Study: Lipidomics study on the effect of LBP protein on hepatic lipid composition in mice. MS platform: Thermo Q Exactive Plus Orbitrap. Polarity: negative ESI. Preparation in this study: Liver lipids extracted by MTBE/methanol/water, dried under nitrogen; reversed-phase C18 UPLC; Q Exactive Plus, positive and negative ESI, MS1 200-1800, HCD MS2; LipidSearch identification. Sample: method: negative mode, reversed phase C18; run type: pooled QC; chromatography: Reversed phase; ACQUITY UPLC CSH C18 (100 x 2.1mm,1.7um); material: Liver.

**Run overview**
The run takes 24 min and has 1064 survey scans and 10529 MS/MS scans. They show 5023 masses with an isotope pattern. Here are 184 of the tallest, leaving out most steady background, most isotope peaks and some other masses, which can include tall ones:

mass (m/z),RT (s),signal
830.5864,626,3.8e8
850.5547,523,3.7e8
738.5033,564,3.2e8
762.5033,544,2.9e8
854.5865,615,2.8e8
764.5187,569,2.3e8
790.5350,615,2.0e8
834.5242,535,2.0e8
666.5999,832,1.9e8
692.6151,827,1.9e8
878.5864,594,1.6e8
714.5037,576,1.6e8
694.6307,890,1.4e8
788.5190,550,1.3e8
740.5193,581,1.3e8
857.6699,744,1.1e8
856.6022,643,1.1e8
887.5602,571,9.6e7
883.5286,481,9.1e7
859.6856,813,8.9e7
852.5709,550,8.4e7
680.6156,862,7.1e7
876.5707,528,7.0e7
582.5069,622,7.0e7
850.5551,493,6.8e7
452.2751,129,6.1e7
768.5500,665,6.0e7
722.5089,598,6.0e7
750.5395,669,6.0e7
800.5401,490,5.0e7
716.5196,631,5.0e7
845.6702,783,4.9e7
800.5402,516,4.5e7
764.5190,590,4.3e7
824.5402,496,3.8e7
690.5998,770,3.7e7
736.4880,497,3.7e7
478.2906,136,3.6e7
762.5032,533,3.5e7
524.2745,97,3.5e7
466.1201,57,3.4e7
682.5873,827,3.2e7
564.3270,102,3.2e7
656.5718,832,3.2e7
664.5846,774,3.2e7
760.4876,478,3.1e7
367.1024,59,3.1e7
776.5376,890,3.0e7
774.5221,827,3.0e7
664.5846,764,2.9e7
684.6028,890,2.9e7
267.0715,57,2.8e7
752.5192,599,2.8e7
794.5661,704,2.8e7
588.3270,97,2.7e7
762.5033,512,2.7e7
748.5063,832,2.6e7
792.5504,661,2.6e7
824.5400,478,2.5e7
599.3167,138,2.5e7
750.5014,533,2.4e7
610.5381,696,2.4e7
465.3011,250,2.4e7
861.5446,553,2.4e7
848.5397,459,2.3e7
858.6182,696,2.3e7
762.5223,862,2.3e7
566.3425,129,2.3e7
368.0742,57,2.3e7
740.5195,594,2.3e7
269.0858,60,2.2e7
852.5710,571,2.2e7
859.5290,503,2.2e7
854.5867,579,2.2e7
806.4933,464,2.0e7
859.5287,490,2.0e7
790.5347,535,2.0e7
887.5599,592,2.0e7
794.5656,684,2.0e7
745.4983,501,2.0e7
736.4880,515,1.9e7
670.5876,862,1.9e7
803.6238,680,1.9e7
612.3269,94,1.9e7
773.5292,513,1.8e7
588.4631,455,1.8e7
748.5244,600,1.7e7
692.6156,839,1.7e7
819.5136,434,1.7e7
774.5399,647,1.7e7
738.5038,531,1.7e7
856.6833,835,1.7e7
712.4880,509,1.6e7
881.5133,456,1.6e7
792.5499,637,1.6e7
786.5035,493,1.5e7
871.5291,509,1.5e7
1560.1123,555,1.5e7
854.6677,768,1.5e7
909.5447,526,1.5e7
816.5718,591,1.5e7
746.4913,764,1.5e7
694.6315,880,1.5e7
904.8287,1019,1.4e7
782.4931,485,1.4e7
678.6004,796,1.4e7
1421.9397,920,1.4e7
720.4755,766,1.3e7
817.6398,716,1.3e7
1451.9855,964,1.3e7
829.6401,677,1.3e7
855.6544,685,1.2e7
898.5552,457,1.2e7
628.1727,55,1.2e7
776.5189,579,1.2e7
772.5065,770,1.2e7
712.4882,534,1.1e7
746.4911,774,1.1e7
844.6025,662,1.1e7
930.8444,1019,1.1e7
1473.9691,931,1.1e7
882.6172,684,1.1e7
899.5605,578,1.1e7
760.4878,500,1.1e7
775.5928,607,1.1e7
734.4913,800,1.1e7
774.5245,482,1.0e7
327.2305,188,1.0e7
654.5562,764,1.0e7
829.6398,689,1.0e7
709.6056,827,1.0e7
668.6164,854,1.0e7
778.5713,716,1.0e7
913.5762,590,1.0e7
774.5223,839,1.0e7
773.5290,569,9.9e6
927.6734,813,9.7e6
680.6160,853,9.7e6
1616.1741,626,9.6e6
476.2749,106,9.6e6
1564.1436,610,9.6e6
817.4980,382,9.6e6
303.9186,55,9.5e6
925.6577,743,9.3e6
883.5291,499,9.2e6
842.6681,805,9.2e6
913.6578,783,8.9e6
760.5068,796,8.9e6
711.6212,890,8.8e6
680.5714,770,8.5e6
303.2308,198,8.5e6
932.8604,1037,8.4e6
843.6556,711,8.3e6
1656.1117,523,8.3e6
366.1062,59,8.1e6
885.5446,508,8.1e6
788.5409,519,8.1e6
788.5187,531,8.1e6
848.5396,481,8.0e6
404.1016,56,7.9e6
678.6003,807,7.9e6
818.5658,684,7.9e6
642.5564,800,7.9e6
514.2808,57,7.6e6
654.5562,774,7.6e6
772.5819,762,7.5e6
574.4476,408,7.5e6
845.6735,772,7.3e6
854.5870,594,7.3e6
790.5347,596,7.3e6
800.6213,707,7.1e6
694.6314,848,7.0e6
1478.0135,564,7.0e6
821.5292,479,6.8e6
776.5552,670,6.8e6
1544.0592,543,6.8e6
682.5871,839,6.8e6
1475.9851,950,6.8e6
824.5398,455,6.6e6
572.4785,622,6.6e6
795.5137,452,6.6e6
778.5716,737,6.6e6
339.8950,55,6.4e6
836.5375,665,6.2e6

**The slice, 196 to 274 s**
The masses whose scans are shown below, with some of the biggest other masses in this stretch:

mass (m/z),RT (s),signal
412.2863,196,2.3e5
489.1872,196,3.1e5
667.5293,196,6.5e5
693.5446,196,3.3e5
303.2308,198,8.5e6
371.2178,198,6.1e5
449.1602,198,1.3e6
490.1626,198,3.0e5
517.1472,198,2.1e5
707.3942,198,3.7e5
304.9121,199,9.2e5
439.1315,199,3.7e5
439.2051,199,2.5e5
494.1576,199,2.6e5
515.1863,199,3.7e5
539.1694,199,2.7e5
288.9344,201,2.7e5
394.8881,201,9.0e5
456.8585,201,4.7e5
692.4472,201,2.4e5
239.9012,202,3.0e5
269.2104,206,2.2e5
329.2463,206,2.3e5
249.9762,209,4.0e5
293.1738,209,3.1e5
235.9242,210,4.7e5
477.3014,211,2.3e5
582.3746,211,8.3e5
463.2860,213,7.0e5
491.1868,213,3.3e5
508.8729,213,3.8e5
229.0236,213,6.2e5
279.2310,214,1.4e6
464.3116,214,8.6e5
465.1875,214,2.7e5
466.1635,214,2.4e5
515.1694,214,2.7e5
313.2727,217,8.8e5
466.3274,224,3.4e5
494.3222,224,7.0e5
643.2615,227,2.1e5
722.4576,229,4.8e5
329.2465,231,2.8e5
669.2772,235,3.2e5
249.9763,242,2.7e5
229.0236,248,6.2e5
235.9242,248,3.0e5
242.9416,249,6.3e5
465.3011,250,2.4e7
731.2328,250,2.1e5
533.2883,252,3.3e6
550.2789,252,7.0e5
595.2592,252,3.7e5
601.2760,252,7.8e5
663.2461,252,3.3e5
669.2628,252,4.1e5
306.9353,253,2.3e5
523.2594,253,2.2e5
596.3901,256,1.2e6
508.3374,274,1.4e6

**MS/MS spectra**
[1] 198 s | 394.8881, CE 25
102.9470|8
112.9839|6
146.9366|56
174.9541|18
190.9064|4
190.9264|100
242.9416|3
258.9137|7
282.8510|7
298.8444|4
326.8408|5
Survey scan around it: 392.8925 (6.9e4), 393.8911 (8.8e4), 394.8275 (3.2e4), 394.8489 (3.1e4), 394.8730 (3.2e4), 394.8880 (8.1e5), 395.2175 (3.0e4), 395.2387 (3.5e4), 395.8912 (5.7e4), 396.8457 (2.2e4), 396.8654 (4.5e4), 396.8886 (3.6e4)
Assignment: Likely inorganic or metal-containing ion. Confidence 0.80.

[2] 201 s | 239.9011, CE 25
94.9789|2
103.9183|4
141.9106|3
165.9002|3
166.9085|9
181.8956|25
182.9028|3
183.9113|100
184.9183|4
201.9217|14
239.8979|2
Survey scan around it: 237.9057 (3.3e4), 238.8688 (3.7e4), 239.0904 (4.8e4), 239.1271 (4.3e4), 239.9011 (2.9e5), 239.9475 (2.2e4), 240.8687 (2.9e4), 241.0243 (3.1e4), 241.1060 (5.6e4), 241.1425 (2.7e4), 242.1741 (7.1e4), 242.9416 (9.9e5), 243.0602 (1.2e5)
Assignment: Likely inorganic or metal-containing ion. Confidence 0.80.

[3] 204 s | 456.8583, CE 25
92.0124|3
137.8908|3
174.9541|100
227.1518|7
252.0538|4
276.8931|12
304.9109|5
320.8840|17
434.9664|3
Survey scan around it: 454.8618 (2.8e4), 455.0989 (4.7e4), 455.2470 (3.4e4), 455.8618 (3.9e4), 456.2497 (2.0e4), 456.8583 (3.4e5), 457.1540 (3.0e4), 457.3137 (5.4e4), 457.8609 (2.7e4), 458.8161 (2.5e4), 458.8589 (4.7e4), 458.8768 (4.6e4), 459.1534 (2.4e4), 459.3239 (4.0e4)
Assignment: Likely inorganic or metal-containing ion. Confidence 0.80.

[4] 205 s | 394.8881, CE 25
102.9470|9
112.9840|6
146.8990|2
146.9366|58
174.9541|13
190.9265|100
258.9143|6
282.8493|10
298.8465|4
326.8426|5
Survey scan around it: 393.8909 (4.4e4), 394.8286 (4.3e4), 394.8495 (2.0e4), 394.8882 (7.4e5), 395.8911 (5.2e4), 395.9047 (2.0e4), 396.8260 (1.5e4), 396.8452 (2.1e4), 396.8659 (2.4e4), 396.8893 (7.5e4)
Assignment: Likely inorganic or metal-containing ion. Confidence 0.80.

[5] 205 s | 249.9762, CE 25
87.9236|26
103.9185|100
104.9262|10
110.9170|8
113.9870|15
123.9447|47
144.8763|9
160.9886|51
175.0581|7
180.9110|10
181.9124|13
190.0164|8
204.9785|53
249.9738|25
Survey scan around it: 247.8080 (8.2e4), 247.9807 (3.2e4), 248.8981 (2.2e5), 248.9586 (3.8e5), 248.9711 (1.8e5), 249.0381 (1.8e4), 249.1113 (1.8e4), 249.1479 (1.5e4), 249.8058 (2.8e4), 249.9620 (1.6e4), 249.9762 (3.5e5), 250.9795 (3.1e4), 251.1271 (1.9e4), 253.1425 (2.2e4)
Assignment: Likely inorganic or metal-containing ion. Confidence 0.80.

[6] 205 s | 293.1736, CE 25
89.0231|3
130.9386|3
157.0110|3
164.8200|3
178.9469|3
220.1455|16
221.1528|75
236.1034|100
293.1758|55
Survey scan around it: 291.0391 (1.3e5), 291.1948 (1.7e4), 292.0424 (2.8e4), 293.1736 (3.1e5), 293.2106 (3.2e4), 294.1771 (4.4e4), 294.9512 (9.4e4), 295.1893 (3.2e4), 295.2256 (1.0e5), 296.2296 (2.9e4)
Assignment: Ranked ion formulas (unconfirmed): C17H25O4- 0.79. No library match.

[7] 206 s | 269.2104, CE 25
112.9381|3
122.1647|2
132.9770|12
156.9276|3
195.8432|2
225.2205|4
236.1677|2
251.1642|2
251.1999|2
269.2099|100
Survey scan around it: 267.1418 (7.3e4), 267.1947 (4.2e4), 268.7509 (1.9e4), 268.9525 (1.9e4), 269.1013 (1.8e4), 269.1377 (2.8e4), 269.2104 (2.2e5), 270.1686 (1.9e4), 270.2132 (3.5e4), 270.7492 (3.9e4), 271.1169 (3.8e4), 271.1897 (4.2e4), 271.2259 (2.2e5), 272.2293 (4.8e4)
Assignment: Best ion formula, uncertain: C16H29O3-. May be an in-source fragment.

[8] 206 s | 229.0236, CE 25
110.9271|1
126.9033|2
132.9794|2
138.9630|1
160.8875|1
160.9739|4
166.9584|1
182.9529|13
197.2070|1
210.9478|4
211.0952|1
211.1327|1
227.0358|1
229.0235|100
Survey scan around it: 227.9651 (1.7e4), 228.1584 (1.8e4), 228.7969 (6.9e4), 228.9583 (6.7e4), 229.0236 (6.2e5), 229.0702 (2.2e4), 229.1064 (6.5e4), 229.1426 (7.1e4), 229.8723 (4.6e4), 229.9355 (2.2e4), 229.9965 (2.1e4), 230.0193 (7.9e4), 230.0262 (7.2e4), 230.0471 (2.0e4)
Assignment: Likely inorganic or metal-containing ion. Confidence 0.80.

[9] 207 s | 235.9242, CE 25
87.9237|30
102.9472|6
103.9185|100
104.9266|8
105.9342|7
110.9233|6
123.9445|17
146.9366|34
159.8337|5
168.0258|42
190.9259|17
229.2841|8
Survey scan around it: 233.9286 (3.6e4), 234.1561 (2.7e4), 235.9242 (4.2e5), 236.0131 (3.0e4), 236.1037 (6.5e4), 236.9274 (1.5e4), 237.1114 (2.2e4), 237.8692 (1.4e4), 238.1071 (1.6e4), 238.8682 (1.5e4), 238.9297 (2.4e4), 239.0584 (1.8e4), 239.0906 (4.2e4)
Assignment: Likely inorganic or metal-containing ion. Confidence 0.80.

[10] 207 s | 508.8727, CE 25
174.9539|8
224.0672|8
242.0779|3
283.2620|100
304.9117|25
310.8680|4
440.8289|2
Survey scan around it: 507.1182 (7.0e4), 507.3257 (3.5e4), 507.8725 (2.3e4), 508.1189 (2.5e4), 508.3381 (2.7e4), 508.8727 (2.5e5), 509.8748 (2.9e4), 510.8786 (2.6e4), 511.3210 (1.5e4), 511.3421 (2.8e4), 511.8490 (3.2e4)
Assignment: Likely inorganic or metal-containing ion. A better scan would help confirm this. Confidence 0.78.

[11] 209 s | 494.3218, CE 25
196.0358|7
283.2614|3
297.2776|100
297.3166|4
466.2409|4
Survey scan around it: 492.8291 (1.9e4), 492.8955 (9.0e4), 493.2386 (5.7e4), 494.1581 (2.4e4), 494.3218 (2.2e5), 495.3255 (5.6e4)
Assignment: lysophosphatidylethanolamine; LPE 19:0; C24H50NO7P; [M-H]-.
Peak assignments: 196.0358 = C5H11NO5P-; 297.2776 = C19H37O2- loss of C5H12NO5P

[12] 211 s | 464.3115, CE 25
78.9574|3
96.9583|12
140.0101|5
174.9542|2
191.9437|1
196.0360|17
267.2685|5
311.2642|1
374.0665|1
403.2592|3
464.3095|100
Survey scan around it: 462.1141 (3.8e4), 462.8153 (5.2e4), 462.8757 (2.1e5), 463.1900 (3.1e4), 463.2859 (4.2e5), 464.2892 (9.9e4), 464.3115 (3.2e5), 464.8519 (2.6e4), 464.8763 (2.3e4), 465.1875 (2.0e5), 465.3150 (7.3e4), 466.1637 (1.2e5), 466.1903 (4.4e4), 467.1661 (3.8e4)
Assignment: The ion is C23H47NO6P-. Confidence 1.00. Class: Glycerophospholipids.
Peak assignments: 140.0101 = C2H7NO4P-; 196.0360 = C5H11NO5P-; 403.2592 = C21H40O5P- loss of C2H7NO; 464.3095 = C23H47NO6P- precursor

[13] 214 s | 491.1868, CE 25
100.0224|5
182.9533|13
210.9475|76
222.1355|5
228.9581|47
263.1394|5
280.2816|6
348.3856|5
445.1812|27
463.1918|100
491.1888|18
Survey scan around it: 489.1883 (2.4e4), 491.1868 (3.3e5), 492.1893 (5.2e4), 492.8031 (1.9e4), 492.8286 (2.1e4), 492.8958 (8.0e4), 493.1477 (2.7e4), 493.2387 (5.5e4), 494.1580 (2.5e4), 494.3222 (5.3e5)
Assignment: Mass differences fit CO to 463.1918, CH2O2 to 445.1812. Formula: undetermined. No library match.

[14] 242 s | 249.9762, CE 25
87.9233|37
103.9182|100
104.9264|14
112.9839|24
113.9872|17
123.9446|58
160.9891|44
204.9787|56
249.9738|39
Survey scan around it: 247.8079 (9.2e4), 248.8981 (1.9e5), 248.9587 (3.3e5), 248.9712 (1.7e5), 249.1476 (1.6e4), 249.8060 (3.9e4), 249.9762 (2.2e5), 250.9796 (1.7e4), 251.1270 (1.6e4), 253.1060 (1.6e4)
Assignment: Likely inorganic or metal-containing ion. Confidence 0.80.

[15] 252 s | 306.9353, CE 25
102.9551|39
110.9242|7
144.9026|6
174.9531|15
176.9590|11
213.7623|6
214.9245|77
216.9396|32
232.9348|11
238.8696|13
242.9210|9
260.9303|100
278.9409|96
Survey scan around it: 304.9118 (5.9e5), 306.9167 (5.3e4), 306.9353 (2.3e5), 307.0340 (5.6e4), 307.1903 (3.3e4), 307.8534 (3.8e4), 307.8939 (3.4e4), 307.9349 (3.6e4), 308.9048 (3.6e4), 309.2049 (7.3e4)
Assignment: Likely inorganic or metal-containing ion. Confidence 0.80.

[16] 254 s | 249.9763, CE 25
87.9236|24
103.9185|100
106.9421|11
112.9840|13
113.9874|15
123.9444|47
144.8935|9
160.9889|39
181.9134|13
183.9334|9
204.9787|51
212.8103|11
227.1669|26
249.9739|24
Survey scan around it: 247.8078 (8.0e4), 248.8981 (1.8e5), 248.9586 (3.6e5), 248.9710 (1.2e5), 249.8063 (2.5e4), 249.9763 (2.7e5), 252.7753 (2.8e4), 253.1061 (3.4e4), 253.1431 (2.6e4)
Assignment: Likely inorganic or metal-containing ion. Confidence 0.80.

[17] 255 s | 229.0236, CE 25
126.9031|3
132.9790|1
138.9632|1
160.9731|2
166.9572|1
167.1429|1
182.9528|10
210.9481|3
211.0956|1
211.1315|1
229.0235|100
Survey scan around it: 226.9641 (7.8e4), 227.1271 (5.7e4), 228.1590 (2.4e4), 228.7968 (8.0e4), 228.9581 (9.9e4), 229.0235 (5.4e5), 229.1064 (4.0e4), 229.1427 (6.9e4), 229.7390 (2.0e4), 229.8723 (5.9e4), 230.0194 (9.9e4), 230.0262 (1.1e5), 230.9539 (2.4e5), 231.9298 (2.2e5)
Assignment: Likely inorganic or metal-containing ion. Confidence 0.80.

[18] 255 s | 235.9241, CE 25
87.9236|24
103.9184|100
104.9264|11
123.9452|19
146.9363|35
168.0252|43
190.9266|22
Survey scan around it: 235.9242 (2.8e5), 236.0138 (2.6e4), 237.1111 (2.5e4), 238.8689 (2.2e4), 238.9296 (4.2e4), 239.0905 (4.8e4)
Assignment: Likely inorganic or metal-containing ion. Confidence 0.80.

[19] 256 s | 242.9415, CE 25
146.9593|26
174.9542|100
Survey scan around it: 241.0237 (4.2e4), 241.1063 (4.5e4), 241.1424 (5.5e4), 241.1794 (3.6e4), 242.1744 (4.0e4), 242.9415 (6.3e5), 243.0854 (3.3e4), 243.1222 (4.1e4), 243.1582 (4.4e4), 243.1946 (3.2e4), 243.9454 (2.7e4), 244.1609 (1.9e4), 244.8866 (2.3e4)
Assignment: Likely inorganic or metal-containing ion. A better scan would help confirm this. Confidence 0.78.

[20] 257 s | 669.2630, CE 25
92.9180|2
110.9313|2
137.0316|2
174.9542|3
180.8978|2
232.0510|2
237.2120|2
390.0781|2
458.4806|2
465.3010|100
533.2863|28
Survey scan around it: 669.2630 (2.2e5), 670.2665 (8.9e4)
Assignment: Ranked ion formulas (unconfirmed): C34H41N2O12- 0.32. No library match.

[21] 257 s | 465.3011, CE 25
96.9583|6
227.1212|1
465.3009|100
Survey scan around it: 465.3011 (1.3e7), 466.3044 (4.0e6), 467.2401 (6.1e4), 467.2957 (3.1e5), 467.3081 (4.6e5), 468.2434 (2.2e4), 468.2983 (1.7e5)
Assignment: Best ion formula, uncertain: C27H45O4S-. A better scan would help confirm this.

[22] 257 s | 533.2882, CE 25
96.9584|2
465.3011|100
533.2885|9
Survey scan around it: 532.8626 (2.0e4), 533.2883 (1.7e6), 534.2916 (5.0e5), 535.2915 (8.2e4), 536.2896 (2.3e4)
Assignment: Tentatively cholesterol sulfate, CC(C)CCCC(C)C1CCC2C3CC=C4CC(OS(=O)(=O)O)CCC4(C)C3CCC12C or a related isomer (C27H46O4S, [M-H+HCOONa]-). This ion alone may not settle the call. Confidence 0.52.
Peak assignments: 465.3011 = C27H45O4S- loss of CHNaO2; 533.2885 = C28H46NaO6S- precursor

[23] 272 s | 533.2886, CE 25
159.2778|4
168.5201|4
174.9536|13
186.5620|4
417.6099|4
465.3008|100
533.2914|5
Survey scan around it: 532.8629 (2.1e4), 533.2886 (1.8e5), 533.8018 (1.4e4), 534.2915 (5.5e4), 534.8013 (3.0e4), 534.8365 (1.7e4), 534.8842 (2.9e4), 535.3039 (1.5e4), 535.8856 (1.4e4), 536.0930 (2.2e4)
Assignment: Best ion formula, uncertain: C28H46NaO6S-. This ion alone may not settle the call. Confidence 0.73.
Peak assignments: 465.3008 = C27H45O4S- loss of CHNaO2; 533.2914 = C28H46NaO6S- precursor

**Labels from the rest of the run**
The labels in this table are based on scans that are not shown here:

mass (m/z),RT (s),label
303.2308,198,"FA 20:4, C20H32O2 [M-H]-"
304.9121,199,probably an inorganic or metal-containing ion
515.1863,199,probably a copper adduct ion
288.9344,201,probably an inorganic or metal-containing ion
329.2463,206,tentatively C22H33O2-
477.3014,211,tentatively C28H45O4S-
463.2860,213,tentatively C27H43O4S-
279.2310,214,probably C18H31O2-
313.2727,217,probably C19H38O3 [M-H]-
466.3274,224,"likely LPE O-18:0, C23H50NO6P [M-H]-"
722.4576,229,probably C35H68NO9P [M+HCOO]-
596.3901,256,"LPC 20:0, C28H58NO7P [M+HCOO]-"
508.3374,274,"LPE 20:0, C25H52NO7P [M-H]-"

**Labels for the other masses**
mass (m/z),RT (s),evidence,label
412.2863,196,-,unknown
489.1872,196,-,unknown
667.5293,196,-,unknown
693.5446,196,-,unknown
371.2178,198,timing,probably [M-H+HCOONa]- of the molecule that gives 303.2308 (FA 20:4)
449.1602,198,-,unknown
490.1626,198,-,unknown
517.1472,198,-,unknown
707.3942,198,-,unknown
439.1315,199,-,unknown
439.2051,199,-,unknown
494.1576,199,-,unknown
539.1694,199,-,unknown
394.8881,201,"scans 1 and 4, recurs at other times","probably an inorganic or metal-containing ion (perhaps background, or a peak's tail)"
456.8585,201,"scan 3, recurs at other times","probably an inorganic or metal-containing ion (perhaps background, or a peak's tail)"
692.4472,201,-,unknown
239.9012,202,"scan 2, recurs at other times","probably an inorganic or metal-containing ion (perhaps background, or a peak's tail)"
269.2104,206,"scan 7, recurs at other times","tentatively C16H29O3- (perhaps background, or a peak's tail)"
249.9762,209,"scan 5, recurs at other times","probably an inorganic or metal-containing ion (perhaps background, or a peak's tail)"
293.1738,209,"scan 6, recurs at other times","unknown (perhaps background, or a peak's tail)"
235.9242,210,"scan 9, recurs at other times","probably an inorganic or metal-containing ion (perhaps background, or a peak's tail)"
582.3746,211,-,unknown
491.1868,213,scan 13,unknown
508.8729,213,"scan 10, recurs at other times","probably an inorganic or metal-containing ion (perhaps background, or a peak's tail)"
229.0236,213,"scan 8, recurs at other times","probably an inorganic or metal-containing ion (perhaps background, or a peak's tail)"
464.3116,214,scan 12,C23H47NO6P-
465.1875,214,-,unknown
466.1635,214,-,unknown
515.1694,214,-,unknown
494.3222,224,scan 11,"LPE 19:0, C24H50NO7P [M-H]-"
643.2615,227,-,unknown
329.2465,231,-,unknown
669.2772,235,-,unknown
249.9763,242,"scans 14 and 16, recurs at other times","probably an inorganic or metal-containing ion (perhaps background, or a peak's tail)"
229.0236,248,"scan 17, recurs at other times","probably an inorganic or metal-containing ion (perhaps background, or a peak's tail)"
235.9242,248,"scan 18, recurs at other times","probably an inorganic or metal-containing ion (perhaps background, or a peak's tail)"
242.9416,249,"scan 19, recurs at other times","probably an inorganic or metal-containing ion (perhaps background, or a peak's tail)"
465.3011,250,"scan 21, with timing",probably [M-H]- of the molecule that gives 533.2883 (tentatively cholesterol sulfate or an isomer)
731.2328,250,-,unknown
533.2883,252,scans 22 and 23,"tentatively cholesterol sulfate or an isomer, C27H46O4S [M-H+HCOONa]-"
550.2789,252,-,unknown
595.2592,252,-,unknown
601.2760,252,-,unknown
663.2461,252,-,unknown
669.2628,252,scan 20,unknown
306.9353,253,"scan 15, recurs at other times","probably an inorganic or metal-containing ion (perhaps background, or a peak's tail)"
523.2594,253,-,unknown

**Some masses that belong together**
- At 198 s, 2 masses probably come from one molecule, FA 20:4 (C20H32O2): 303.2308 [M-H]- and 371.2178 [M-H+HCOONa]-.
- At 252 s, 2 masses probably come from one molecule, tentatively cholesterol sulfate or an isomer (C27H46O4S): 533.2883 [M-H+HCOONa]- and 465.3011 [M-H]-.